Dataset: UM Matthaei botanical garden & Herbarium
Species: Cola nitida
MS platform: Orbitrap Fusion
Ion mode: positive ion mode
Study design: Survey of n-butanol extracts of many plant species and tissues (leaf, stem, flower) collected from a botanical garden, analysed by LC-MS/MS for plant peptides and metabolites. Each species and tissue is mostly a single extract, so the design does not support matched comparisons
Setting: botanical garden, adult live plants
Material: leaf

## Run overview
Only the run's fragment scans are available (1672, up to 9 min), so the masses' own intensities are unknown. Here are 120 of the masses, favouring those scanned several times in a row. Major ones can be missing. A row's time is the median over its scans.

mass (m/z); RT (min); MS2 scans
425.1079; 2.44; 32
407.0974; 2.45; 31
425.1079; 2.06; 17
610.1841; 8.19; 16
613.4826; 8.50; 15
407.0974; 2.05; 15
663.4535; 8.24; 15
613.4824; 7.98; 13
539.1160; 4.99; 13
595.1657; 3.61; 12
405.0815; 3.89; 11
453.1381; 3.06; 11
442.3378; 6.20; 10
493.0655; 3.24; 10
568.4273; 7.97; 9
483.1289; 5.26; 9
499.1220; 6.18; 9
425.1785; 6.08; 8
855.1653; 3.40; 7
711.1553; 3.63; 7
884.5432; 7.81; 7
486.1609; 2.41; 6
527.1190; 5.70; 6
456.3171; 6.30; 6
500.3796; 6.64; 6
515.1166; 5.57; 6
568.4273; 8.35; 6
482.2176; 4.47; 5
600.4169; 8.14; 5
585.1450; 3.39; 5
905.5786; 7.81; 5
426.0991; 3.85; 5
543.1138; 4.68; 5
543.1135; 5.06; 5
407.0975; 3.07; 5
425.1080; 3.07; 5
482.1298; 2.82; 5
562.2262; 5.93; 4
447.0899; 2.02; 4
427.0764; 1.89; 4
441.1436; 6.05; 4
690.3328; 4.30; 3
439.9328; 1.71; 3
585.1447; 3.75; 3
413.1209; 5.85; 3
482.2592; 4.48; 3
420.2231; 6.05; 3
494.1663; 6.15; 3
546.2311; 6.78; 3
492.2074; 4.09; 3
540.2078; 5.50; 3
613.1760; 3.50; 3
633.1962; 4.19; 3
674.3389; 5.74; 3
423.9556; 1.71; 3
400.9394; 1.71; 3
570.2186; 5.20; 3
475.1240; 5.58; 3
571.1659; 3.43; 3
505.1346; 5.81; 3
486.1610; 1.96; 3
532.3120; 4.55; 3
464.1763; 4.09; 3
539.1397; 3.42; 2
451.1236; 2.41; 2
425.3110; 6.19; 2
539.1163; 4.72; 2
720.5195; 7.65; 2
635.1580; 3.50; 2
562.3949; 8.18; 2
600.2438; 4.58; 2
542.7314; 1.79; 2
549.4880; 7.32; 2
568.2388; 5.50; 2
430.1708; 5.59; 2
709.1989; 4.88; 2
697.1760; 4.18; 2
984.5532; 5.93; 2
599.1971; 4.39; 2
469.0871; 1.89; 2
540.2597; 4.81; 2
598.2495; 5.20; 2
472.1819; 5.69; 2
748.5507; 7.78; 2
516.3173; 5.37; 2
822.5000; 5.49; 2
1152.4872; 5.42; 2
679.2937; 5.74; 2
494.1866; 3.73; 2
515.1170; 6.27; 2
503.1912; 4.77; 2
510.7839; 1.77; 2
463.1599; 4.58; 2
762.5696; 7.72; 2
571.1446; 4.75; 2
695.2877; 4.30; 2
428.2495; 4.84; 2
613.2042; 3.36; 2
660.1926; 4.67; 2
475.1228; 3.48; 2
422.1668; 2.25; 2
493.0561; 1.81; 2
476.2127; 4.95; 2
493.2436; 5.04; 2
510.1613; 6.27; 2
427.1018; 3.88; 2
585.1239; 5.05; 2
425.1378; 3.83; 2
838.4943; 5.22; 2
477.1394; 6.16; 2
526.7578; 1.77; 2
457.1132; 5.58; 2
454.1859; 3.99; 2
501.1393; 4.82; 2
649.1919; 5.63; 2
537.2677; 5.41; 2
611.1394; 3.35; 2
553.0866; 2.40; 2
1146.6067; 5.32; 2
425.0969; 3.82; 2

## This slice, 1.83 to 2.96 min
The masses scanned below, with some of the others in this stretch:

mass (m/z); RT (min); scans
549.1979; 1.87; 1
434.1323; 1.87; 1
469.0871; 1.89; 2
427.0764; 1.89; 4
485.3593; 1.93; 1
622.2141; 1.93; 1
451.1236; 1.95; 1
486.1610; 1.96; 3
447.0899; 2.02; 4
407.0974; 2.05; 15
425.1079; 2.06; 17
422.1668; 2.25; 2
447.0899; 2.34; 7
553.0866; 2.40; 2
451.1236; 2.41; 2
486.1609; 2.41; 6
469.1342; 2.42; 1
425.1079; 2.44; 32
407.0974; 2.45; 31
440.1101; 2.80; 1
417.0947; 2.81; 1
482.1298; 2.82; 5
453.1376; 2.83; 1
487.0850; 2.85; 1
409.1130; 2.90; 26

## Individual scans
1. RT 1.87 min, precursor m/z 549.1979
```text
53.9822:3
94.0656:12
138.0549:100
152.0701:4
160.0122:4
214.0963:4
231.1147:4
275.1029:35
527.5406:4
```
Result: Small ions: 138.0549 C7H8NO2+, 94.0656 C6H8N+. No confident formula. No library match.

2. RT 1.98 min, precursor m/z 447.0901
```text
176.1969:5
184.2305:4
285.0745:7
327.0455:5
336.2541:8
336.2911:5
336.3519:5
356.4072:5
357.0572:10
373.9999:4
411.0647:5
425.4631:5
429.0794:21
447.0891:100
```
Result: Precursor loses H2O to 429.0794. Assigned ions: 429.0794 C19H18NaO10+, 285.0745 C14H14NaO5+. Tentative composition C19H20NaO11+.

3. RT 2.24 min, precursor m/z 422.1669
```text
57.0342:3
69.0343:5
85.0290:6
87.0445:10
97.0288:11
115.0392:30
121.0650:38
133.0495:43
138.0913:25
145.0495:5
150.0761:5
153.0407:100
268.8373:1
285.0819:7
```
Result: Ion formula C17H28NO11+; adduct and structure open. Confidence 0.94. Likely class: Organooxygen compounds. A better scan would help confirm this.

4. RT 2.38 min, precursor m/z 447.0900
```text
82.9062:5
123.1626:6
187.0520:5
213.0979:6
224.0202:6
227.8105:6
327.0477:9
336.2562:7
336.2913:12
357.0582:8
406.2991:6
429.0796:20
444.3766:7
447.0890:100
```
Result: Precursor loses H2O to 429.0796. Assigned ions: 429.0796 C19H18NaO10+, 357.0582 C16H14NaO8+, 327.0477 C15H12NaO7+. Tentative composition C19H20NaO11+.

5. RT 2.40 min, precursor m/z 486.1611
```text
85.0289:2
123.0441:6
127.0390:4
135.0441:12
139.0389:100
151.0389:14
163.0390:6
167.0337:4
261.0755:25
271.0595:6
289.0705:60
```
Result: Likely formula C21H24O12 ([M+NH4]+, ion C21H28NO12+). Confidence 0.99.
Structure candidates for C21H24O12 [M+NH4]+, most likely first:
  0.43 OCC1OC(OC2(O)Cc3c(O)cc(O)cc3OC2c2ccc(O)c(O)c2)C(O)C(O)C1O
  0.12 OCC1OC(OC2(c3ccc(O)c(O)c3)Oc3cc(O)cc(O)c3CC2O)C(O)C(O)C1O
  0.03 Catechin-4-ol 3-O-glycopyranoside, OCC1OC(OC2C(O)c3c(O)cc(O)cc3OC2c2ccc(O)c(O)c2)C(O)C(O)C1O
  0.42 not listed

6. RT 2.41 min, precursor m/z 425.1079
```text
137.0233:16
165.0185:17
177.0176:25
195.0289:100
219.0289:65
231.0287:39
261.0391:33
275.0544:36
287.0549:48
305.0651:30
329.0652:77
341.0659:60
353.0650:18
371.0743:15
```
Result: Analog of 2-(3,4-dihydroxyphenyl)-5,7-dihydroxy-6-[3,4,5-trihydroxy-6-(hydroxymethyl)oxan-2-yl]-2,3-dihydrochromen-4-one (O=C1CC(c2ccc(O)c(O)c2)Oc2cc(O)c(C3OC(CO)C(O)C(O)C3O)c(O)c21); mass difference -26.0157, -C2H2. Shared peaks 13, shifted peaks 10. Likely C19H20O11, observed as [M+H]+. Likely change: C2H2 fewer. The scaffold is a hypothesis.

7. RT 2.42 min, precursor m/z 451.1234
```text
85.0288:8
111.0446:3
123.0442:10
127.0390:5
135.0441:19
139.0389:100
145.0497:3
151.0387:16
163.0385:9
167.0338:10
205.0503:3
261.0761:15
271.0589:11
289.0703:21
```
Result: Comes out with scan 5, and the two masses fit one molecule, C21H24O12, as [M+NH4]+ there and [M+H-H2O]+ here. So this ion is probably C21H23O11+.

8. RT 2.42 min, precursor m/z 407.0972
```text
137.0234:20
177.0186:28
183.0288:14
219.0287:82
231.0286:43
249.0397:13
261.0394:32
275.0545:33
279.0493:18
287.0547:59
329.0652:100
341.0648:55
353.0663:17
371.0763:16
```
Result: Elutes with scan 6, and the two masses fit one molecule, C19H20O11, as [M+H]+ there and [M+H-H2O]+ here. So this ion is probably C19H19O10+.

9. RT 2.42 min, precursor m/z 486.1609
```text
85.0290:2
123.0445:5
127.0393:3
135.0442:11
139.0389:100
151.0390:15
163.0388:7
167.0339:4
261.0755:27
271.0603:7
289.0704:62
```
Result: Fragment formulas: 289.0704 C15H13O6+, 139.0389 C7H7O3+. Likely formula C21H24O12 ([M+NH4]+, ion C21H28NO12+). Confidence 0.99.
Structure candidates for C21H24O12 [M+NH4]+, most likely first:
  0.43 OCC1OC(OC2(O)Cc3c(O)cc(O)cc3OC2c2ccc(O)c(O)c2)C(O)C(O)C1O
  0.12 OCC1OC(OC2(c3ccc(O)c(O)c3)Oc3cc(O)cc(O)c3CC2O)C(O)C(O)C1O
  0.03 Catechin-4-ol 3-O-glycopyranoside, OCC1OC(OC2C(O)c3c(O)cc(O)cc3OC2c2ccc(O)c(O)c2)C(O)C(O)C1O
  0.42 not listed

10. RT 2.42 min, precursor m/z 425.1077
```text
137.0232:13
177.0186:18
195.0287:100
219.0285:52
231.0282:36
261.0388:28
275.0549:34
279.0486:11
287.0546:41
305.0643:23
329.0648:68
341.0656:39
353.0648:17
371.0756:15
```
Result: Assigned ions: 341.0656 C18H13O7+, 287.0546 C15H11O6+, 275.0549 C14H11O6+, 231.0282 C12H7O5+, 219.0285 C11H7O5+, 195.0287 C9H7O5+. Likely formula C19H20O11 ([M+H]+, ion C19H21O11+). Confidence 1.00.
Structure candidates for C19H20O11 [M+H]+, most likely first:
  0.25 Maclurin 3-C-I(2)-glucoside, O=C(c1ccc(O)c(O)c1)c1c(O)cc(O)c(C2OC(CO)C(O)C(O)C2O)c1O
  0.05 O=C1c2c(cc(O)c(C3OC(CO)C(O)C(O)C3O)c2O)OC2C=C(O)C(O)=CC12
  0.03 O=C(c1cc(O)cc(O)c1)c1c(O)cc(O)c(C2OC(CO)C(O)C(O)C2O)c1O (in silico)
  0.67 not listed

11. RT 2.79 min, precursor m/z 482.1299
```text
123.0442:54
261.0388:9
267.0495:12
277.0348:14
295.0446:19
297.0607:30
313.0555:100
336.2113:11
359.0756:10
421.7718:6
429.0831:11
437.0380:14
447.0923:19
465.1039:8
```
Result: Assigned ions: 313.0555 C13H13O9+, 297.0607 C13H13O8+, 123.0442 C7H7O2+. Likely formula C21H20O12 ([M+NH4]+, ion C21H24NO12+). Confidence 0.97. Likely class: Flavonoids.

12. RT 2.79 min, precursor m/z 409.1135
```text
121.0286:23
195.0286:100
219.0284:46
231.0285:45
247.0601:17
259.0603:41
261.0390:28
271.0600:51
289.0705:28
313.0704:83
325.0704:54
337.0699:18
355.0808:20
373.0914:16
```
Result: Fragments: 325.0704 C18H13O6+, 313.0704 C17H13O6+, 271.0600 C15H11O5+, 231.0285 C12H7O5+, 219.0284 C11H7O5+, 195.0286 C9H7O5+. Putatively 1,5-anhydro-1-[2,4,6-trihydroxy-3-(4-hydroxybenzoyl)phenyl]-d-glucitol (C19H20O10, [M+H]+): O=C(c1ccc(O)cc1)c1c(O)cc(O)c(C2OC(CO)C(O)C(O)C2O)c1O

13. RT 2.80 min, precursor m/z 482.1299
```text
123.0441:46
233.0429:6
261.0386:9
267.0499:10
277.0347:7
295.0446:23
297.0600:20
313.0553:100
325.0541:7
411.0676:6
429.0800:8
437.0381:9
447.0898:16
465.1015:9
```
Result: Fragment formulas: 313.0553 C13H13O9+, 295.0446 C13H11O8+, 123.0441 C7H7O2+. Likely formula C21H20O12 ([M+NH4]+, ion C21H24NO12+). Confidence 0.99.

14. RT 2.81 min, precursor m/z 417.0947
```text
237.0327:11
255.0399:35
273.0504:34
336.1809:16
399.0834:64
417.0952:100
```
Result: Precursor loses C6H12O6 to 237.0327. No confident formula. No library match.

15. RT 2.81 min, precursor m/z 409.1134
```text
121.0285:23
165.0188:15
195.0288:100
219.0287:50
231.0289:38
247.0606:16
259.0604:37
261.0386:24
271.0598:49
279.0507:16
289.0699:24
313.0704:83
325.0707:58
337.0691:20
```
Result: Fragment formulas: 325.0707 C18H13O6+, 313.0704 C17H13O6+, 271.0598 C15H11O5+, 231.0289 C12H7O5+, 219.0287 C11H7O5+, 195.0288 C9H7O5+. Putatively 1,5-anhydro-1-[2,4,6-trihydroxy-3-(4-hydroxybenzoyl)phenyl]-d-glucitol (C19H20O10, [M+H]+): O=C(c1ccc(O)cc1)c1c(O)cc(O)c(C2OC(CO)C(O)C(O)C2O)c1O

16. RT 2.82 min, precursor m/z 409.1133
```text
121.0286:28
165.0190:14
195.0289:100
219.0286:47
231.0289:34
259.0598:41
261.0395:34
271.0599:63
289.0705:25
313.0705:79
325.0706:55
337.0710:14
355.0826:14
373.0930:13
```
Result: Assigned product ions: 313.0705 C17H13O6+, 271.0599 C15H11O5+, 195.0289 C9H7O5+. [M+H]+, C19H20O10, O=C(c1ccc(O)cc1)c1c(O)cc(O)c(C2OC(CO)C(O)C(O)C2O)c1O, 1,5-anhydro-1-[2,4,6-trihydroxy-3-(4-hydroxybenzoyl)phenyl]-d-glucitol [level 2]

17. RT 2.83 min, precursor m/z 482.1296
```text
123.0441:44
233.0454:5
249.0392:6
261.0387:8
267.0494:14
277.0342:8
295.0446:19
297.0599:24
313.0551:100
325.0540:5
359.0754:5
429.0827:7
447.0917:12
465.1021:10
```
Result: Fragments: 313.0551 C13H13O9+, 295.0446 C13H11O8+, 267.0494 C12H11O7+, 123.0441 C7H7O2+. Likely formula C21H20O12 ([M+NH4]+, ion C21H24NO12+). Confidence 0.99.

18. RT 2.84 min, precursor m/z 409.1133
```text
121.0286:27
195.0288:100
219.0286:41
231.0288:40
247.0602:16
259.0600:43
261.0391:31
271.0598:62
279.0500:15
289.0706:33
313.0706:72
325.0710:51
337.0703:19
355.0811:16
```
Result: Fragment formulas: 313.0706 C17H13O6+, 271.0598 C15H11O5+, 195.0288 C9H7O5+. Neutral formula C19H20O10 ([M+H]+); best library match 1,5-anhydro-1-[2,4,6-trihydroxy-3-(4-hydroxybenzoyl)phenyl]-d-glucitol, SMILES O=C(c1ccc(O)cc1)c1c(O)cc(O)c(C2OC(CO)C(O)C(O)C2O)c1O.

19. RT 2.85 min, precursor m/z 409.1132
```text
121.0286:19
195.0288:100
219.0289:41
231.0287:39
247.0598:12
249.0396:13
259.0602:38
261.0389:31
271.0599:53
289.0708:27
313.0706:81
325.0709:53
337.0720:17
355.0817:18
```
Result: Assigned ions: 313.0706 C17H13O6+, 195.0288 C9H7O5+. C19H20O10, seen as [M+H]+. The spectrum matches 1,5-anhydro-1-[2,4,6-trihydroxy-3-(4-hydroxybenzoyl)phenyl]-d-glucitol, O=C(c1ccc(O)cc1)c1c(O)cc(O)c(C2OC(CO)C(O)C(O)C2O)c1O (MSI level 2).

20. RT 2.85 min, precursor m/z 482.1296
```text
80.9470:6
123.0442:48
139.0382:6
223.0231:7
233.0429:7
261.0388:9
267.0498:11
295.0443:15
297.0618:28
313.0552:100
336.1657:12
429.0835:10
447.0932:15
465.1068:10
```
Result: Peaks explained: 313.0552 C13H13O9+, 123.0442 C7H7O2+. Likely formula C21H20O12 ([M+NH4]+, ion C21H24NO12+). Confidence 0.97. Likely class: Flavonoids.

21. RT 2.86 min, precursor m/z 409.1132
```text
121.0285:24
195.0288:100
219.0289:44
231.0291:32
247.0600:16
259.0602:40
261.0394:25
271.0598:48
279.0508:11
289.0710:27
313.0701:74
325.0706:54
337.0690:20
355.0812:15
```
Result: Fragments: 325.0706 C18H13O6+, 313.0701 C17H13O6+, 271.0598 C15H11O5+, 195.0288 C9H7O5+. C19H20O10, seen as [M+H]+. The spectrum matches 1,5-anhydro-1-[2,4,6-trihydroxy-3-(4-hydroxybenzoyl)phenyl]-d-glucitol, O=C(c1ccc(O)cc1)c1c(O)cc(O)c(C2OC(CO)C(O)C(O)C2O)c1O (MSI level 2).

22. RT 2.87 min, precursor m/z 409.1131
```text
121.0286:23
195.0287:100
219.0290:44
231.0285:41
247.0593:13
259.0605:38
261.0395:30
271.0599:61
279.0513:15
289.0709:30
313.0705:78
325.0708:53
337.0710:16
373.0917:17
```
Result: Fragment formulas: 313.0705 C17H13O6+, 195.0287 C9H7O5+. [M+H]+, C19H20O10, O=C(c1ccc(O)cc1)c1c(O)cc(O)c(C2OC(CO)C(O)C(O)C2O)c1O, 1,5-anhydro-1-[2,4,6-trihydroxy-3-(4-hydroxybenzoyl)phenyl]-d-glucitol [level 2]

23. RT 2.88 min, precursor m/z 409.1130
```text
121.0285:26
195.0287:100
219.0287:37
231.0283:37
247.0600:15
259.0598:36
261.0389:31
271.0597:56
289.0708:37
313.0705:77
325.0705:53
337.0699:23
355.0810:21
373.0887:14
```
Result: Assigned ions: 313.0705 C17H13O6+, 195.0287 C9H7O5+. 1,5-anhydro-1-[2,4,6-trihydroxy-3-(4-hydroxybenzoyl)phenyl]-d-glucitol, C19H20O10, [M+H]+, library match (level 2). SMILES O=C(c1ccc(O)cc1)c1c(O)cc(O)c(C2OC(CO)C(O)C(O)C2O)c1O

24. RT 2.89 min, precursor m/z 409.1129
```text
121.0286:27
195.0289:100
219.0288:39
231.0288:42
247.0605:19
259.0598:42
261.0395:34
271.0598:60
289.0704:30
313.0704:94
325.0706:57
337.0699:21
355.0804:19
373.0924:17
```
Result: Fragment formulas: 325.0706 C18H13O6+, 313.0704 C17H13O6+, 271.0598 C15H11O5+, 259.0598 C14H11O5+, 231.0288 C12H7O5+, 195.0289 C9H7O5+. 1,5-anhydro-1-[2,4,6-trihydroxy-3-(4-hydroxybenzoyl)phenyl]-d-glucitol, C19H20O10, [M+H]+, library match (level 2). SMILES O=C(c1ccc(O)cc1)c1c(O)cc(O)c(C2OC(CO)C(O)C(O)C2O)c1O

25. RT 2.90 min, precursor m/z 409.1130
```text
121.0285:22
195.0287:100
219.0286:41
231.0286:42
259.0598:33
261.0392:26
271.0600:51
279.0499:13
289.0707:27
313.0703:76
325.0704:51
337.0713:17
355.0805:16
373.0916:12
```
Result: Fragments: 325.0704 C18H13O6+, 313.0703 C17H13O6+, 195.0287 C9H7O5+. [M+H]+ of 1,5-anhydro-1-[2,4,6-trihydroxy-3-(4-hydroxybenzoyl)phenyl]-d-glucitol (C19H20O10); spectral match. O=C(c1ccc(O)cc1)c1c(O)cc(O)c(C2OC(CO)C(O)C(O)C2O)c1O

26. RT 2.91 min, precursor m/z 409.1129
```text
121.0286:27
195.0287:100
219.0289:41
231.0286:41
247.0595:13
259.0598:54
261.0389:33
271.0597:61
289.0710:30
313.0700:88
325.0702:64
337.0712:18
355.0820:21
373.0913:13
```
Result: [M+H]+ of 1,5-anhydro-1-[2,4,6-trihydroxy-3-(4-hydroxybenzoyl)phenyl]-d-glucitol (C19H20O10); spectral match. O=C(c1ccc(O)cc1)c1c(O)cc(O)c(C2OC(CO)C(O)C(O)C2O)c1O

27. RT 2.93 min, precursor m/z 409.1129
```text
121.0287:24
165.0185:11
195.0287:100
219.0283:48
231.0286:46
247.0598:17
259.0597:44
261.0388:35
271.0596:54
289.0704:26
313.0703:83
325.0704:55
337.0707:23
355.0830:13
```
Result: Fragments: 325.0704 C18H13O6+, 313.0703 C17H13O6+, 271.0596 C15H11O5+, 231.0286 C12H7O5+, 219.0283 C11H7O5+, 195.0287 C9H7O5+. C19H20O10, seen as [M+H]+. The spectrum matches 1,5-anhydro-1-[2,4,6-trihydroxy-3-(4-hydroxybenzoyl)phenyl]-d-glucitol, O=C(c1ccc(O)cc1)c1c(O)cc(O)c(C2OC(CO)C(O)C(O)C2O)c1O (MSI level 2).

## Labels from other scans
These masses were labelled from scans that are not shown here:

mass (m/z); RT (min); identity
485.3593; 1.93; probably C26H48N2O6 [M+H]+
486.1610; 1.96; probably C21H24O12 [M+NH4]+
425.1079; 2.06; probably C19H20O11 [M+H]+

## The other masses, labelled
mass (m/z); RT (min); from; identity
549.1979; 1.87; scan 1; no label
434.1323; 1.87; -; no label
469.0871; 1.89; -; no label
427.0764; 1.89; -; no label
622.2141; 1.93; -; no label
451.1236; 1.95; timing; probably [M+H-H2O]+ of the molecule that gives 486.1610 (C21H24O12)
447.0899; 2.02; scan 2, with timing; probably [M+Na]+ of the molecule that gives 425.1079 (C19H20O11)
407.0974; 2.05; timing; probably [M+H-H2O]+ of the molecule that gives 425.1079 (C19H20O11)
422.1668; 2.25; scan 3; probably C17H28NO11+
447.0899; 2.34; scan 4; tentatively C19H20NaO11+
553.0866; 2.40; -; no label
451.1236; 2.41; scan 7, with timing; probably [M+H-H2O]+ of the molecule that gives 486.1609 (C21H24O12)
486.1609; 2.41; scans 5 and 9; probably C21H24O12 [M+NH4]+
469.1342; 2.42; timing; probably [M+H]+ of the molecule that gives 486.1609 (C21H24O12)
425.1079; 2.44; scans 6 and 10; probably C19H20O11 [M+H]+
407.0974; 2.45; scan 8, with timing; probably [M+H-H2O]+ of the molecule that gives 425.1079 (C19H20O11)
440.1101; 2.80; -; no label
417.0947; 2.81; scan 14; no label
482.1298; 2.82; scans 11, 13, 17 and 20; probably C21H20O12 [M+NH4]+
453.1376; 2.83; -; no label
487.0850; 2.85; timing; probably [M+Na]+ of the molecule that gives 482.1298 (C21H20O12)
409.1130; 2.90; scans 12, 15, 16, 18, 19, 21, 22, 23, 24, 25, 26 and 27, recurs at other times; putatively 1,5-anhydro-1-[2,4,6-trihydroxy-3-(4-hydroxybenzoyl)phenyl]-d-glucitol, C19H20O10 [M+H]+ (perhaps background, or a peak's tail)

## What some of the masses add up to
- At 1.96 min, 2 masses probably come from one molecule, C21H24O12: 486.1610 [M+NH4]+ and 451.1236 [M+H-H2O]+.
- At 2.06 min, 3 masses probably come from one molecule, C19H20O11: 425.1079 [M+H]+, 447.0899 [M+Na]+ and 407.0974 [M+H-H2O]+.
- At 2.41 min, 3 masses probably come from one molecule, C21H24O12: 486.1609 [M+NH4]+, 469.1342 [M+H]+ and 451.1236 [M+H-H2O]+.
- At 2.44 min, 2 masses probably come from one molecule, C19H20O11: 425.1079 [M+H]+ and 407.0974 [M+H-H2O]+.
- At 2.82 min, 2 masses probably come from one molecule, C21H20O12: 482.1298 [M+NH4]+ and 487.0850 [M+Na]+.